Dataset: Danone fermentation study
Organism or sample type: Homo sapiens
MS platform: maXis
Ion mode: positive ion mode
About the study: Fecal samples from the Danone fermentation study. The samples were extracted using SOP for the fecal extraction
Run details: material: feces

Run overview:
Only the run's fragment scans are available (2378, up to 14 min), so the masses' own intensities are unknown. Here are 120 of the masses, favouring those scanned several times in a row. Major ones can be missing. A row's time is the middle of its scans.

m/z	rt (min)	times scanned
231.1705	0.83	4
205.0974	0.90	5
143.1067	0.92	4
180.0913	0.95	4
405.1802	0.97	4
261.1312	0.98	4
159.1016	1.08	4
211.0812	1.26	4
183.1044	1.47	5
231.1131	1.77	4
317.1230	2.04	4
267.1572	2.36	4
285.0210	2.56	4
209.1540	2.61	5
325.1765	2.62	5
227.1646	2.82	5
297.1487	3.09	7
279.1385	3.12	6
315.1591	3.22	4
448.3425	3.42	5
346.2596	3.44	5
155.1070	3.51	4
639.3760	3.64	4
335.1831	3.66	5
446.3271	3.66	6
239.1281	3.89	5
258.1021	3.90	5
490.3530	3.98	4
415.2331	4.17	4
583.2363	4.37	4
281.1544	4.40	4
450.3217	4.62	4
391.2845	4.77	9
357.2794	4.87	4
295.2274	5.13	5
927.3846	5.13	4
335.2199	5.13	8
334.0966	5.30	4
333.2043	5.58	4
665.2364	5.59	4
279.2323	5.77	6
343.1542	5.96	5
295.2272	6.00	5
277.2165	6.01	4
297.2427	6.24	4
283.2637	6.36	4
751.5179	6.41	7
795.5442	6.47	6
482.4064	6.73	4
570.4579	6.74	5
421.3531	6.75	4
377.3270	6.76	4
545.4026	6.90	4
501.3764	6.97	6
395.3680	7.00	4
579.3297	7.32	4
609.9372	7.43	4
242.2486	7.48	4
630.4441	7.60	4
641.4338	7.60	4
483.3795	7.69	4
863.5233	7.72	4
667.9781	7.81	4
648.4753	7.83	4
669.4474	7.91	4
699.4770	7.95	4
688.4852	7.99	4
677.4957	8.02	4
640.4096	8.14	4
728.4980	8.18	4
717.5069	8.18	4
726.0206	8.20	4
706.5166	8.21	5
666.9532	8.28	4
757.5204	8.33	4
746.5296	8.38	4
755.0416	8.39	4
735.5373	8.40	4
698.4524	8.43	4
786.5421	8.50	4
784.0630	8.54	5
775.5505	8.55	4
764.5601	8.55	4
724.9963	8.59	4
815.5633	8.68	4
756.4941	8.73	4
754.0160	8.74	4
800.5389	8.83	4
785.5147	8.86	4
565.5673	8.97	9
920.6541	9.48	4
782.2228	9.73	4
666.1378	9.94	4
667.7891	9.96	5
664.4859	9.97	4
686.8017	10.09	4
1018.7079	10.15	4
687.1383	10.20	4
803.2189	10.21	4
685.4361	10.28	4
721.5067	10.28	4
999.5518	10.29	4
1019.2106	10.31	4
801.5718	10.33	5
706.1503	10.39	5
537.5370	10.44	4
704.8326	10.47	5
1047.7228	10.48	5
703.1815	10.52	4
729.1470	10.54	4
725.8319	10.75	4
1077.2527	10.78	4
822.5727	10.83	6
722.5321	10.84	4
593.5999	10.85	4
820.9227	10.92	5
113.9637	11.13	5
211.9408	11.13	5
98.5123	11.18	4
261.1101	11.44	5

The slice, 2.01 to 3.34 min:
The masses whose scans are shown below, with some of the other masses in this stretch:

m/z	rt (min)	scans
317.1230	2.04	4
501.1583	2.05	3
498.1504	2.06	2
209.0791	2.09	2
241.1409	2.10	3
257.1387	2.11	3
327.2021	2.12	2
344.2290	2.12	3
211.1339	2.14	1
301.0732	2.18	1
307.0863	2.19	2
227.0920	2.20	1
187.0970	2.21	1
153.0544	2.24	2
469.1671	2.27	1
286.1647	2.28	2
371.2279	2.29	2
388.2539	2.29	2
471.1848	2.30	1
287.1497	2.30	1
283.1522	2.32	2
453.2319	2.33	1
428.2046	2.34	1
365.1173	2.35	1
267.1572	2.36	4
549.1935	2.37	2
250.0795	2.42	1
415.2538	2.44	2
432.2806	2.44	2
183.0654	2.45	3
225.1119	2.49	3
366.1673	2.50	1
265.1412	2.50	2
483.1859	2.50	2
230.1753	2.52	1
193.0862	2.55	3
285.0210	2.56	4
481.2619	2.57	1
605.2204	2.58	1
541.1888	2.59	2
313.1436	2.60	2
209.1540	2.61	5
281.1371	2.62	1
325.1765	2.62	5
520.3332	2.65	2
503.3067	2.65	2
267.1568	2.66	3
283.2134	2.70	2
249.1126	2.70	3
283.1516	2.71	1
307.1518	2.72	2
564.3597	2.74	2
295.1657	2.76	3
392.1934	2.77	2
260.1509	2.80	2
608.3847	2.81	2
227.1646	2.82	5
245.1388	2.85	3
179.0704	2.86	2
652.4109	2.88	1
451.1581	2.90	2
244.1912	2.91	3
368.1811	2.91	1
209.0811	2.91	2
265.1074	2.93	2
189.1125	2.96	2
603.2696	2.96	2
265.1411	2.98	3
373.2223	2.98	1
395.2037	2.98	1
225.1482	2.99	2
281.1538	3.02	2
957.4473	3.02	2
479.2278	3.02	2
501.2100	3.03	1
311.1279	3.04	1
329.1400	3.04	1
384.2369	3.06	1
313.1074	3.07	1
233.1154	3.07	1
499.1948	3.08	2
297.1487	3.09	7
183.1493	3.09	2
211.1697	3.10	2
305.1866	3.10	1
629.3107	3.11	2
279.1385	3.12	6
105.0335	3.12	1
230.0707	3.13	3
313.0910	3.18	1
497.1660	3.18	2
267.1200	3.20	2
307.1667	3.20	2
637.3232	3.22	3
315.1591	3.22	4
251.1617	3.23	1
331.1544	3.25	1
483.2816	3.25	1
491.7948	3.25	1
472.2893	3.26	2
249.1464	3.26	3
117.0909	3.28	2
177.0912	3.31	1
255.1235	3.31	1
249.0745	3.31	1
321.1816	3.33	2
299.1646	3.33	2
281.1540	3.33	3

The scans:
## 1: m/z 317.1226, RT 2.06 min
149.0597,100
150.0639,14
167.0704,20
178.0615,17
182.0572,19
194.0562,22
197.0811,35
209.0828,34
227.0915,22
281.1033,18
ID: Ion C14H21O8+, likely [M+H]+ of C14H20O8; structure open. This scan alone may not settle the call. (p = 0.78).
Annotated peaks: 149.0597 C9H9O2+ | 167.0704 C9H11O3+ | 178.0615 C10H10O3+• | 182.0572 C9H10O4+• | 197.0811 C10H13O4+ | 227.0915 C11H15O5+ loss of C3H6O3

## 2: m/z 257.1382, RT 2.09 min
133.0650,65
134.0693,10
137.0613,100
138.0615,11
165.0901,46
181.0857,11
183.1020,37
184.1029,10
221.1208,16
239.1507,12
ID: Ion formula probably C13H21O5+. (p = 0.55).
Annotated peaks: 133.0650 C9H9O+ | 165.0901 C10H13O2+ loss of C3H8O3 | 181.0857 C10H13O3+ loss of C3H8O2 | 183.1020 C10H15O3+ loss of C3H6O2

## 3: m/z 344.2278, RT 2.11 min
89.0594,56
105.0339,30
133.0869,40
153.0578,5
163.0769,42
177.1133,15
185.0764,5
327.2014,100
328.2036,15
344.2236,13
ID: [M+NH4]+ of C14H30O8; best candidate, uncertain: heptaethylene glycol, OCCOCCOCCOCCOCCOCCOCCO. This scan alone may not settle the call. (p = 0.52).
Candidates for C14H30O8 [M+NH4]+, with the chance of each: 0.52 heptaethylene glycol, OCCOCCOCCOCCOCCOCCOCCO | 0.48 none of these
Annotated peaks: 89.0594 C4H9O2+ | 105.0339 C7H5O+ | 327.2014 C14H31O8+ loss of NH3 | 344.2236 precursor

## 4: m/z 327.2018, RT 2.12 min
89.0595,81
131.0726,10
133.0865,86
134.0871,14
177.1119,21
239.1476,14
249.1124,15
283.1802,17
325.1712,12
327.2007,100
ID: Appears at about the same time as scan 3, and together they fit one molecule, C14H30O8, as [M+NH4]+ there and [M+H]+ here. heptaethylene glycol, OCCOCCOCCOCCOCCOCCOCCO; C14H30O8, [M+H]+. No standard was run. (p = 1.00).
Candidates for C14H30O8 [M+H]+, with the chance of each: 1.00 heptaethylene glycol, OCCOCCOCCOCCOCCOCCOCCO | 0.00 none of these
Annotated peaks: 89.0595 C4H9O2+ (*CCOCCO) | 133.0865 C6H13O3+ (*CCOCCOCCO) | 177.1119 C8H17O4+ (*CCOCCOCCOCCO) | 327.2007 precursor

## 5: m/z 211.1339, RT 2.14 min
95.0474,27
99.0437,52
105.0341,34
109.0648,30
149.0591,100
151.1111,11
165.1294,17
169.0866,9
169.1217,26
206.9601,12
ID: Ion C12H19O3+, likely [M+H]+ of C12H18O3; structure open. (p = 0.80).
Candidates for C12H18O3 [M+H]+, with the chance of each: 0.10 CC(=O)C=CC1C2(C)CC(O)CC1(C)O2 | 0.90 none of these
Annotated peaks: 99.0437 C5H7O2+ | 105.0341 C7H5O+ | 109.0648 C7H9O+ | 149.0591 C9H9O2+ | 151.1111 C10H15O+ loss of C2H4O2 | 169.0866 C9H13O3+ loss of C3H6 | 169.1217 C10H17O2+ loss of C2H2O

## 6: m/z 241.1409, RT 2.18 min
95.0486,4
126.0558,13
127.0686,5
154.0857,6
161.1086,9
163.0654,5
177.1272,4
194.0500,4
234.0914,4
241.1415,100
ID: Ion formula probably C11H22NaO4+. This scan alone may not settle the call.

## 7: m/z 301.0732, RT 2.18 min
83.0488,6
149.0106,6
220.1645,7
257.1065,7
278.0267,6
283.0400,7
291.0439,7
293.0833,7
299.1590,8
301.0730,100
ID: Ion formula probably C16H14ClN2O2+. This scan alone may not settle the call.

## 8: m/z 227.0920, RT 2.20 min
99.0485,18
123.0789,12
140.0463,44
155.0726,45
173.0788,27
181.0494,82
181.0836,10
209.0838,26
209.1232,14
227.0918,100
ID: Ion formula C11H15O5+; adduct and structure open.

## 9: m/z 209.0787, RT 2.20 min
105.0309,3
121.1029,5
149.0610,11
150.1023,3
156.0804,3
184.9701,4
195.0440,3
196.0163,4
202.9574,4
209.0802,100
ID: No annotation.

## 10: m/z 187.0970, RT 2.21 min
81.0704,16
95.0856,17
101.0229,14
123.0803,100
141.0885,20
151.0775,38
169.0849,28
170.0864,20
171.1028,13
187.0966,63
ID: Ion C9H15O4+, likely [M+H]+ of C9H14O4; structure open. (p = 0.78).
Annotated peaks: 81.0704 C6H9+ | 95.0856 C7H11+ loss of C2H4O4 | 101.0229 C4H5O3+ loss of C5H10O | 123.0803 C8H11O+ loss of CH2O2 + H2O | 169.0849 C9H13O3+ loss of H2O | 187.0966 precursor

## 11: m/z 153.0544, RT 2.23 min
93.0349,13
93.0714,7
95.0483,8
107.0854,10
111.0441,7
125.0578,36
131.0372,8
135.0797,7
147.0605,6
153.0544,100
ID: Ion C8H9O3+, likely [M+H]+ of C8H8O3; structure open.

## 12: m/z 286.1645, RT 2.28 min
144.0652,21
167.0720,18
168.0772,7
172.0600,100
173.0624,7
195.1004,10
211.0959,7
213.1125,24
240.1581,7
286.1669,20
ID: Ion C14H24NO5+, likely [M+H]+ of C14H23NO5; structure open. (p = 0.89).
Annotated peaks: 144.0652 C6H10NO3+ | 167.0720 C12H9N+• | 172.0600 C7H10NO4+ | 211.0959 C11H15O4+ loss of C3H9NO | 213.1125 C11H17O4+ loss of C3H7NO | 286.1669 precursor

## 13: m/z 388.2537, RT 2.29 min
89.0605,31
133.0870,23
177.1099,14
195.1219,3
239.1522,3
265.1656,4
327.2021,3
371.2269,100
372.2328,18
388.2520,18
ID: Likely Octaethylene glycol, OCCOCCOCCOCCOCCOCCOCCOCCO (C16H34O9, [M+NH4]+). This scan alone may not settle the call. (p = 0.78).
Candidates for C16H34O9 [M+NH4]+, with the chance of each: 0.78 Octaethylene glycol, OCCOCCOCCOCCOCCOCCOCCOCCO | 0.22 none of these
Annotated peaks: 89.0605 C4H9O2+ (*CCOCCO) | 371.2269 C16H35O9+ loss of NH3 | 388.2520 precursor

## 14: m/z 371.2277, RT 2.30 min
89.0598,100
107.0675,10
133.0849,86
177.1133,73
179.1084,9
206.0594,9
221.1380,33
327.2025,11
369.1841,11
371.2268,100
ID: Elutes with scan 13, and the two masses fit one molecule, C16H34O9, as [M+NH4]+ there and [M+H]+ here. That would make the ion C16H35O9+.
Annotated peaks: 89.0598 C4H9O2+ | 133.0849 C6H13O3+ | 221.1380 C10H21O5+ | 327.2025 C14H31O8+ loss of C2H4O | 371.2268 precursor

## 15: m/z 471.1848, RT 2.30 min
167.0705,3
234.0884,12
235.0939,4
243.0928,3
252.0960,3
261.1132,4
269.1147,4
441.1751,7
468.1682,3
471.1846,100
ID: Ion formula probably C20H32NaO11+. The call may need more than this one scan.

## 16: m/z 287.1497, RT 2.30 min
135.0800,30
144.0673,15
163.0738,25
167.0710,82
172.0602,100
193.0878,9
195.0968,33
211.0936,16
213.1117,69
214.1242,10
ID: Ion formula C14H23O6+; adduct and structure open. This scan alone may not settle the call.

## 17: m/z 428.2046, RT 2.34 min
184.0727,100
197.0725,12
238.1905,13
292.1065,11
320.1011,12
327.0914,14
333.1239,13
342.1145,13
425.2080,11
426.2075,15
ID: Unknown.

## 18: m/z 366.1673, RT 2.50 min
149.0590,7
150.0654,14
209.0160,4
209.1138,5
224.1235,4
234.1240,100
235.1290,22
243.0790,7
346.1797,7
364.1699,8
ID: Formula candidates: C17H24N3O6+, score 0.13. Losses from the precursor: C5H8O4 to 234.1240.

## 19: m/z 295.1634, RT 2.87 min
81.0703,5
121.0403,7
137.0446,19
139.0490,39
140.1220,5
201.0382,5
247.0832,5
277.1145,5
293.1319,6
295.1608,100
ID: Small ions: 81.0703 C6H9+.

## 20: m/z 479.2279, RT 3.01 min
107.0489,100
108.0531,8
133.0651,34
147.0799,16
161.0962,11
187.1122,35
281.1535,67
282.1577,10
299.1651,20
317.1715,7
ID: Tentatively OCC1OC(OC(CCc2ccc(O)cc2)CC(O)CCc2ccc(O)cc2)C(O)C(O)C1O or a related isomer (C25H34O9, [M+H]+). (p = 0.52). Class: Diarylheptanoids.
Candidates for C25H34O9 [M+H]+, with the chance of each: 0.32 OCC1OC(OC(CCc2ccc(O)cc2)CC(O)CCc2ccc(O)cc2)C(O)C(O)C1O | 0.04 OCC1OC(OC(CCc2ccc(O)cc2)C(O)CCCc2ccc(O)cc2)C(O)C(O)C1O | 0.64 none of these
Annotated peaks: 107.0489 C7H7O+ | 133.0651 C9H9O+ | 147.0799 C10H11O+ | 161.0962 C11H13O+ | 187.1122 C13H15O+ | 281.1535 C19H21O2+ | 299.1651 C19H23O3+

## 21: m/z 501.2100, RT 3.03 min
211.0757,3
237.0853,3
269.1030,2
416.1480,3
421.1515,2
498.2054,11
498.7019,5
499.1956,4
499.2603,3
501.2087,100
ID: Comes out with scan 20, and the two masses fit one molecule, C25H34O9, as [M+H]+ there and [M+Na]+ here. So this ion is probably C25H34NaO9+.

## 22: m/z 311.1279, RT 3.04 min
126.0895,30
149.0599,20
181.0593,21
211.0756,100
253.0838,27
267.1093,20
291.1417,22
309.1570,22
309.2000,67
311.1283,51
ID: Ion formula probably C19H19O4+. Some main peaks are unassigned, so the spectrum may be mixed.

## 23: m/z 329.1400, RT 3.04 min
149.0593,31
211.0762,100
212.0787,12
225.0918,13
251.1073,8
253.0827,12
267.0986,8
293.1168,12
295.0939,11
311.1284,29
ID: Ion formula probably C19H21O5+. This scan alone may not settle the call.

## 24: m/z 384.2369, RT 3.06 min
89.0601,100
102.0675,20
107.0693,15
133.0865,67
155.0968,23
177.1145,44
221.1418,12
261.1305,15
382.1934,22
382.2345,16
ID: Ion formula probably C20H34NO6+. This scan alone may not settle the call. (p = 0.84).
Annotated peaks: 89.0601 C4H9O2+ | 107.0693 C4H11O3+ | 133.0865 C6H13O3+ | 177.1145 C11H15NO+• | 221.1418 C13H19NO2+•

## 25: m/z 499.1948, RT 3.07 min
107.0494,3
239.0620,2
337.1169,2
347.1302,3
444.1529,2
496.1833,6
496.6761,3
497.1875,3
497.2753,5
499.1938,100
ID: Ion formula probably C25H32NaO9+. Another ion of the same compound would help confirm this.

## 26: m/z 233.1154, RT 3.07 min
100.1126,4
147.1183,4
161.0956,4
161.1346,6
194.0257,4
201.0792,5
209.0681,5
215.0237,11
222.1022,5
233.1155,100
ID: Ion formula probably C12H18NaO3+. This scan alone may not settle the call.

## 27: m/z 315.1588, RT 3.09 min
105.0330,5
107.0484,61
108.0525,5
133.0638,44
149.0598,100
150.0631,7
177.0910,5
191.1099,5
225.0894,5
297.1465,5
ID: Ion C19H23O4+, likely [M+H]+ of C19H22O4; structure open. This scan alone may not settle the call. (p = 0.82).
Candidates for C19H22O4 [M+H]+, with the chance of each: 0.25 Oc1ccc2cc1-c1cc(ccc1O)CCC(O)CC(O)CC2 | 0.75 none of these
Annotated peaks: 105.0330 C7H5O+ | 107.0484 C7H7O+ | 133.0638 C9H9O+ | 149.0598 C9H9O2+ | 177.0910 C11H13O2+

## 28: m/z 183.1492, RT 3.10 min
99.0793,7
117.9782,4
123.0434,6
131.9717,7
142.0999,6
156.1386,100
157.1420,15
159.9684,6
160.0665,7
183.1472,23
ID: Ion C10H19N2O+, likely [M+H]+ of C10H18N2O; structure open. This scan alone may not settle the call. (p = 0.91).
Annotated peaks: 156.1386 C9H18NO+ loss of HCN | 183.1472 precursor

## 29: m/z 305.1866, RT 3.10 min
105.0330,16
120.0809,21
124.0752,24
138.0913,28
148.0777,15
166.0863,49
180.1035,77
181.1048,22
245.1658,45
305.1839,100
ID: Losses from the precursor: C2H4O2 to 245.1658. Small ions: 138.0913 C8H12NO+, 120.0809 C8H10N+.

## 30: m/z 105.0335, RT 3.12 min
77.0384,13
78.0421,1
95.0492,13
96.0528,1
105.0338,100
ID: Ion formula C7H5O+; adduct and structure open. This scan alone may not settle the call.

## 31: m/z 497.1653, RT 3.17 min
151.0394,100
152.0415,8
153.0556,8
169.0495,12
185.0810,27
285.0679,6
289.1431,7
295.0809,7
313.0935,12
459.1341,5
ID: Tentatively COc1cc(C(=O)OCC2OC(Oc3cc(OC)c(OC)c(OC)c3)C(O)C(O)C2O)ccc1O or a related isomer (C23H28O12, [M+H]+). This scan alone may not settle the call. (p = 0.52).
Candidates for C23H28O12 [M+H]+, with the chance of each: 0.32 COc1cc(C(=O)OCC2OC(Oc3cc(OC)c(OC)c(OC)c3)C(O)C(O)C2O)ccc1O | 0.68 none of these
Annotated peaks: 151.0394 C8H7O3+ | 169.0495 C8H9O4+ | 185.0810 C9H13O4+ | 289.1431 C17H21O4+ | 295.0809 C14H15O7+

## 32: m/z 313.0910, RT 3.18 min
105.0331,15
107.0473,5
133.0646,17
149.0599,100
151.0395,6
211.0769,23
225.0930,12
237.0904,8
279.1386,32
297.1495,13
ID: Ion formula probably C14H17O8+. This scan alone may not settle the call. (p = 0.89).
Annotated peaks: 105.0331 C7H5O+ | 133.0646 C9H9O+ | 149.0599 C9H9O2+ | 151.0395 C8H7O3+

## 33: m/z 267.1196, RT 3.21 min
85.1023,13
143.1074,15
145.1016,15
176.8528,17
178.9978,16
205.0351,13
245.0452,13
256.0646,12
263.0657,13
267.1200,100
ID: Ion formula probably C12H20NaO5+. This scan alone may not settle the call.

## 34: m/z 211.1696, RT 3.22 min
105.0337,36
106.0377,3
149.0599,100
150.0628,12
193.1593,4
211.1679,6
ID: Ion formula C13H23O2+; adduct and structure open. This scan alone may not settle the call. Some main peaks are unassigned, so the spectrum may be mixed.

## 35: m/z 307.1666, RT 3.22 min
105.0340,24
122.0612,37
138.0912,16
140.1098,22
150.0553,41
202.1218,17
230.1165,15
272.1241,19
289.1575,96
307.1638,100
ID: Ion formula probably C16H23N2O4+. This scan alone may not settle the call.

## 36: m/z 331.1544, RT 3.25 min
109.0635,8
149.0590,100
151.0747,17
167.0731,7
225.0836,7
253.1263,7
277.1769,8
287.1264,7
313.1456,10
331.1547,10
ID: Ion C19H23O5+, likely [M+H]+ of C19H22O5; structure open. (p = 0.78).
Annotated peaks: 149.0590 C9H9O2+ | 151.0747 C9H11O2+ | 331.1547 precursor

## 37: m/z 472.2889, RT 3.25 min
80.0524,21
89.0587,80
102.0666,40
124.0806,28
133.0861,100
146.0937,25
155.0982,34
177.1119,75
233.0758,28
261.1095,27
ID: Ion formula probably C24H42NO8+. This scan alone may not settle the call. (p = 0.82).
Annotated peaks: 89.0587 C4H9O2+ | 133.0861 C6H13O3+ | 177.1119 C8H17O4+

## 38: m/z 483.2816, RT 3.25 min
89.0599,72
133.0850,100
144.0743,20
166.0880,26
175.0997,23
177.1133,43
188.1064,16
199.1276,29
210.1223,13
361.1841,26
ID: Small ions: 89.0599 C4H9O2+.

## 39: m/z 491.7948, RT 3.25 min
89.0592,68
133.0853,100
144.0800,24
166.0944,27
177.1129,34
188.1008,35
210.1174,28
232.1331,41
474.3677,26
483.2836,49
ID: Small ions: 144.0800 C10H10N+, 89.0592 C4H9O2+.

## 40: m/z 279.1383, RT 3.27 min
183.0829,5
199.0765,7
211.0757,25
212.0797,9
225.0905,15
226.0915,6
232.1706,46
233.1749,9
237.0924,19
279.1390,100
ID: Ion formula probably C19H19O2+. This scan alone may not settle the call.

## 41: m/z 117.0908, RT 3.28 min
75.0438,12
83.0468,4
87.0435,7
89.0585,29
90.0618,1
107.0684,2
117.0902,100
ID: Ion formula C6H13O2+; adduct and structure open. This scan alone may not settle the call.

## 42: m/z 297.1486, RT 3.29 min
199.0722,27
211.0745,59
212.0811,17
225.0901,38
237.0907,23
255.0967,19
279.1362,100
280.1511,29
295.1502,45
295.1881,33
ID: Ion formula probably C19H21O3+.

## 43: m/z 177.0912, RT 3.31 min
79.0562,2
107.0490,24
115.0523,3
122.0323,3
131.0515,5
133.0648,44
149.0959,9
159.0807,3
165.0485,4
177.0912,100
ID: Ion C11H13O2+, likely [M+H]+ of C11H12O2; structure open. This scan alone may not settle the call. (p = 0.83).
Annotated peaks: 107.0490 C7H7O+ loss of C4H6O | 133.0648 C9H9O+ loss of C2H4O | 149.0959 C10H13O+ loss of CO | 159.0807 C11H11O+ loss of H2O | 177.0912 precursor

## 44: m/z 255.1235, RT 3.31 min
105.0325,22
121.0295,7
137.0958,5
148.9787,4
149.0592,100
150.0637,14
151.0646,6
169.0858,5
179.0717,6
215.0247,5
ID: Ion C13H19O5+, likely [M+H]+ of C13H18O5; structure open. This scan alone may not settle the call. (p = 0.75).
Candidates for C13H18O5 [M+H]+, with the chance of each: 0.21 2-[2-(2-hydroxyethoxy)ethoxy]ethyl benzoate, O=C(OCCOCCOCCO)c1ccccc1 | 0.03 CCOC1OC=C(C(=O)OC)C2CC=C(CO)C12 | 0.76 none of these
Annotated peaks: 105.0325 C7H5O+ | 137.0958 C9H13O+ | 149.0592 C9H9O2+ | 169.0858 C9H13O3+ loss of C4H6O2

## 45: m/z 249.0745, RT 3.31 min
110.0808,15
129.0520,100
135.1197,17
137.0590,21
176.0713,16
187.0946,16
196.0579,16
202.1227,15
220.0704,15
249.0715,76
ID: No confident match or formula.

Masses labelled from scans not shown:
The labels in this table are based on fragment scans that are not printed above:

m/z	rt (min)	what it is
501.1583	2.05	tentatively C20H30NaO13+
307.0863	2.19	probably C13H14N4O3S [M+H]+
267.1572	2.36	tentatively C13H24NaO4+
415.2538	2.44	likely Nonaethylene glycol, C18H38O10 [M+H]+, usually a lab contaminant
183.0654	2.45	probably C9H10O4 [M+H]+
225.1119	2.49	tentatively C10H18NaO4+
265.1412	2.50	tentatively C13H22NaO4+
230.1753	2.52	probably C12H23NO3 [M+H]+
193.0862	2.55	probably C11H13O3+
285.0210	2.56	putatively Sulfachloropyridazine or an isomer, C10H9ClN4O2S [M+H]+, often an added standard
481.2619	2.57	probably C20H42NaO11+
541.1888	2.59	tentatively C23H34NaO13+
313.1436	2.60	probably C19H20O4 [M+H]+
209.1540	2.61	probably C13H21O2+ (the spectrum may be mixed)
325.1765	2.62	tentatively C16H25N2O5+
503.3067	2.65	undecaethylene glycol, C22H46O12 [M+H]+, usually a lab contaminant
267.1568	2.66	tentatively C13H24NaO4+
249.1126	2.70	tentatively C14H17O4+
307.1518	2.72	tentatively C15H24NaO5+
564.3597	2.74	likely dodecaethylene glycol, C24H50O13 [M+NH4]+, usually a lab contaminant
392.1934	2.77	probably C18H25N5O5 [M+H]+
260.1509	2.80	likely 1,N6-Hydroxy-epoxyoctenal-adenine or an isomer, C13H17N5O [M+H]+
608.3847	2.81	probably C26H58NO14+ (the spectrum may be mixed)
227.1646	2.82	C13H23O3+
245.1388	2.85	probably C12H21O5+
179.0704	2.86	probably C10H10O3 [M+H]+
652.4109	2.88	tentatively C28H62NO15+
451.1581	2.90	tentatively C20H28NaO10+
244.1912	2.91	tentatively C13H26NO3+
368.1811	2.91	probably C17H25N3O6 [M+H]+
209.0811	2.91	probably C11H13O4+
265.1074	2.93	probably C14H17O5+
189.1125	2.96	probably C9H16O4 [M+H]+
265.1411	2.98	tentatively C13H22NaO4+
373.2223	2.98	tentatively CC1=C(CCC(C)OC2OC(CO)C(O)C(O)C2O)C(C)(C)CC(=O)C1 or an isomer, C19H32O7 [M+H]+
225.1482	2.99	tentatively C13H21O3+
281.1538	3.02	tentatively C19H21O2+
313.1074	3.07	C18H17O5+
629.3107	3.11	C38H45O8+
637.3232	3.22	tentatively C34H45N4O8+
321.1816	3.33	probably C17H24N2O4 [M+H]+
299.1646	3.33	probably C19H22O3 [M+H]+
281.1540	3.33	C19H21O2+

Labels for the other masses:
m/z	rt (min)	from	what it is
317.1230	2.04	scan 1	probably C14H20O8 [M+H]+
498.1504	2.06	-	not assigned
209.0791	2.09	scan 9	not assigned
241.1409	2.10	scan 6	tentatively C11H22NaO4+
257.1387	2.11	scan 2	tentatively C13H21O5+
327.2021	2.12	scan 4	heptaethylene glycol, C14H30O8 [M+H]+, usually a lab contaminant
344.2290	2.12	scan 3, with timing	probably [M+NH4]+ of the molecule that gives 327.2021 (heptaethylene glycol), usually a lab contaminant
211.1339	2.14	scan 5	probably C12H18O3 [M+H]+
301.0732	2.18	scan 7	tentatively C16H14ClN2O2+
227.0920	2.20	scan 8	probably C11H15O5+
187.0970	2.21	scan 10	probably C9H14O4 [M+H]+
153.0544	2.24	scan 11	probably C8H8O3 [M+H]+
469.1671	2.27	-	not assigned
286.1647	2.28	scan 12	probably C14H23NO5 [M+H]+
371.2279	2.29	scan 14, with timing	probably [M+H]+ of the molecule that gives 388.2539 (likely Octaethylene glycol), usually a lab contaminant
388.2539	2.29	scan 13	likely Octaethylene glycol, C16H34O9 [M+NH4]+, usually a lab contaminant
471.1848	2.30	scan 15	tentatively C20H32NaO11+
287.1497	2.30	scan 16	probably C14H23O6+
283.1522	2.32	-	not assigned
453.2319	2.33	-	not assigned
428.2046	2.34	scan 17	not assigned
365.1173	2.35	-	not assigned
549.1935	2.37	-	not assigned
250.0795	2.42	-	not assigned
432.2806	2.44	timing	probably [M+NH4]+ of the molecule that gives 415.2538 (likely Nonaethylene glycol), usually a lab contaminant
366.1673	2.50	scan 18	not assigned
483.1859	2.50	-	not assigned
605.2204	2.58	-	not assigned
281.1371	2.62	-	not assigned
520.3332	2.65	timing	probably [M+NH4]+ of the molecule that gives 503.3067 (undecaethylene glycol), usually a lab contaminant
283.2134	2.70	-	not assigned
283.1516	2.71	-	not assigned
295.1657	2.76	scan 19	not assigned
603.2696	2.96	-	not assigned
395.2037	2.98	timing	probably [M+Na]+ of the molecule that gives 373.2223 (C19H32O7)
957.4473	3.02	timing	probably [2M+H]+ of the molecule that gives 479.2278 (C25H34O9)
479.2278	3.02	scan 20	tentatively OCC1OC(OC(CCc2ccc(O)cc2)CC(O)CCc2ccc(O)cc2)C(O)C(O)C1O or an isomer, C25H34O9 [M+H]+
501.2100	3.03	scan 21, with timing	probably [M+Na]+ of the molecule that gives 479.2278 (C25H34O9)
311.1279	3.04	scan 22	tentatively C19H19O4+ (the spectrum may be mixed)
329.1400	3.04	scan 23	tentatively C19H21O5+
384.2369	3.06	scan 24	tentatively C20H34NO6+
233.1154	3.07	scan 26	tentatively C12H18NaO3+
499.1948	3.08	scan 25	tentatively C25H32NaO9+
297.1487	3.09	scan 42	tentatively C19H21O3+
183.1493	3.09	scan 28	probably C10H18N2O [M+H]+
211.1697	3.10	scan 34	probably C13H23O2+ (the spectrum may be mixed)
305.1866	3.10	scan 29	not assigned
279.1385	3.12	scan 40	tentatively C19H19O2+
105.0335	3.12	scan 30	probably C7H5O+
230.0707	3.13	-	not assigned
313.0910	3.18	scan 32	tentatively C14H17O8+
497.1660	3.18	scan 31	tentatively COc1cc(C(=O)OCC2OC(Oc3cc(OC)c(OC)c(OC)c3)C(O)C(O)C2O)ccc1O or an isomer, C23H28O12 [M+H]+
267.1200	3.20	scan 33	tentatively C12H20NaO5+
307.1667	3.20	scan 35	tentatively C16H23N2O4+
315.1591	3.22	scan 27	probably C19H22O4 [M+H]+
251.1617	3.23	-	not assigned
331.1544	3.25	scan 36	probably C19H22O5 [M+H]+
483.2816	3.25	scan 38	not assigned
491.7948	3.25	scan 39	not assigned
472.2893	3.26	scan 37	tentatively C24H42NO8+
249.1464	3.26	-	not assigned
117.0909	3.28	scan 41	probably C6H13O2+
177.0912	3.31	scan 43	probably C11H12O2 [M+H]+
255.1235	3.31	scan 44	probably C13H18O5 [M+H]+
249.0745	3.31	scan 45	not assigned

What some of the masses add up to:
- At 2.12 min, 2 masses probably come from one molecule, heptaethylene glycol (C14H30O8), usually a lab contaminant: 327.2021 [M+H]+ and 344.2290 [M+NH4]+.
- At 2.29 min, 2 masses probably come from one molecule, likely Octaethylene glycol (C16H34O9), usually a lab contaminant: 388.2539 [M+NH4]+ and 371.2279 [M+H]+.
- At 2.44 min, 2 masses probably come from one molecule, likely Nonaethylene glycol (C18H38O10), usually a lab contaminant: 415.2538 [M+H]+ and 432.2806 [M+NH4]+.
- At 2.65 min, 2 masses probably come from one molecule, undecaethylene glycol (C22H46O12), usually a lab contaminant: 503.3067 [M+H]+ and 520.3332 [M+NH4]+.
- At 2.98 min, 2 masses probably come from one molecule, tentatively CC1=C(CCC(C)OC2OC(CO)C(O)C(O)C2O)C(C)(C)CC(=O)C1 or an isomer (C19H32O7): 373.2223 [M+H]+ and 395.2037 [M+Na]+.
- At 3.02 min, 3 masses probably come from one molecule, tentatively OCC1OC(OC(CCc2ccc(O)cc2)CC(O)CCc2ccc(O)cc2)C(O)C(O)C1O or an isomer (C25H34O9): 479.2278 [M+H]+, 501.2100 [M+Na]+ and 957.4473 [2M+H]+.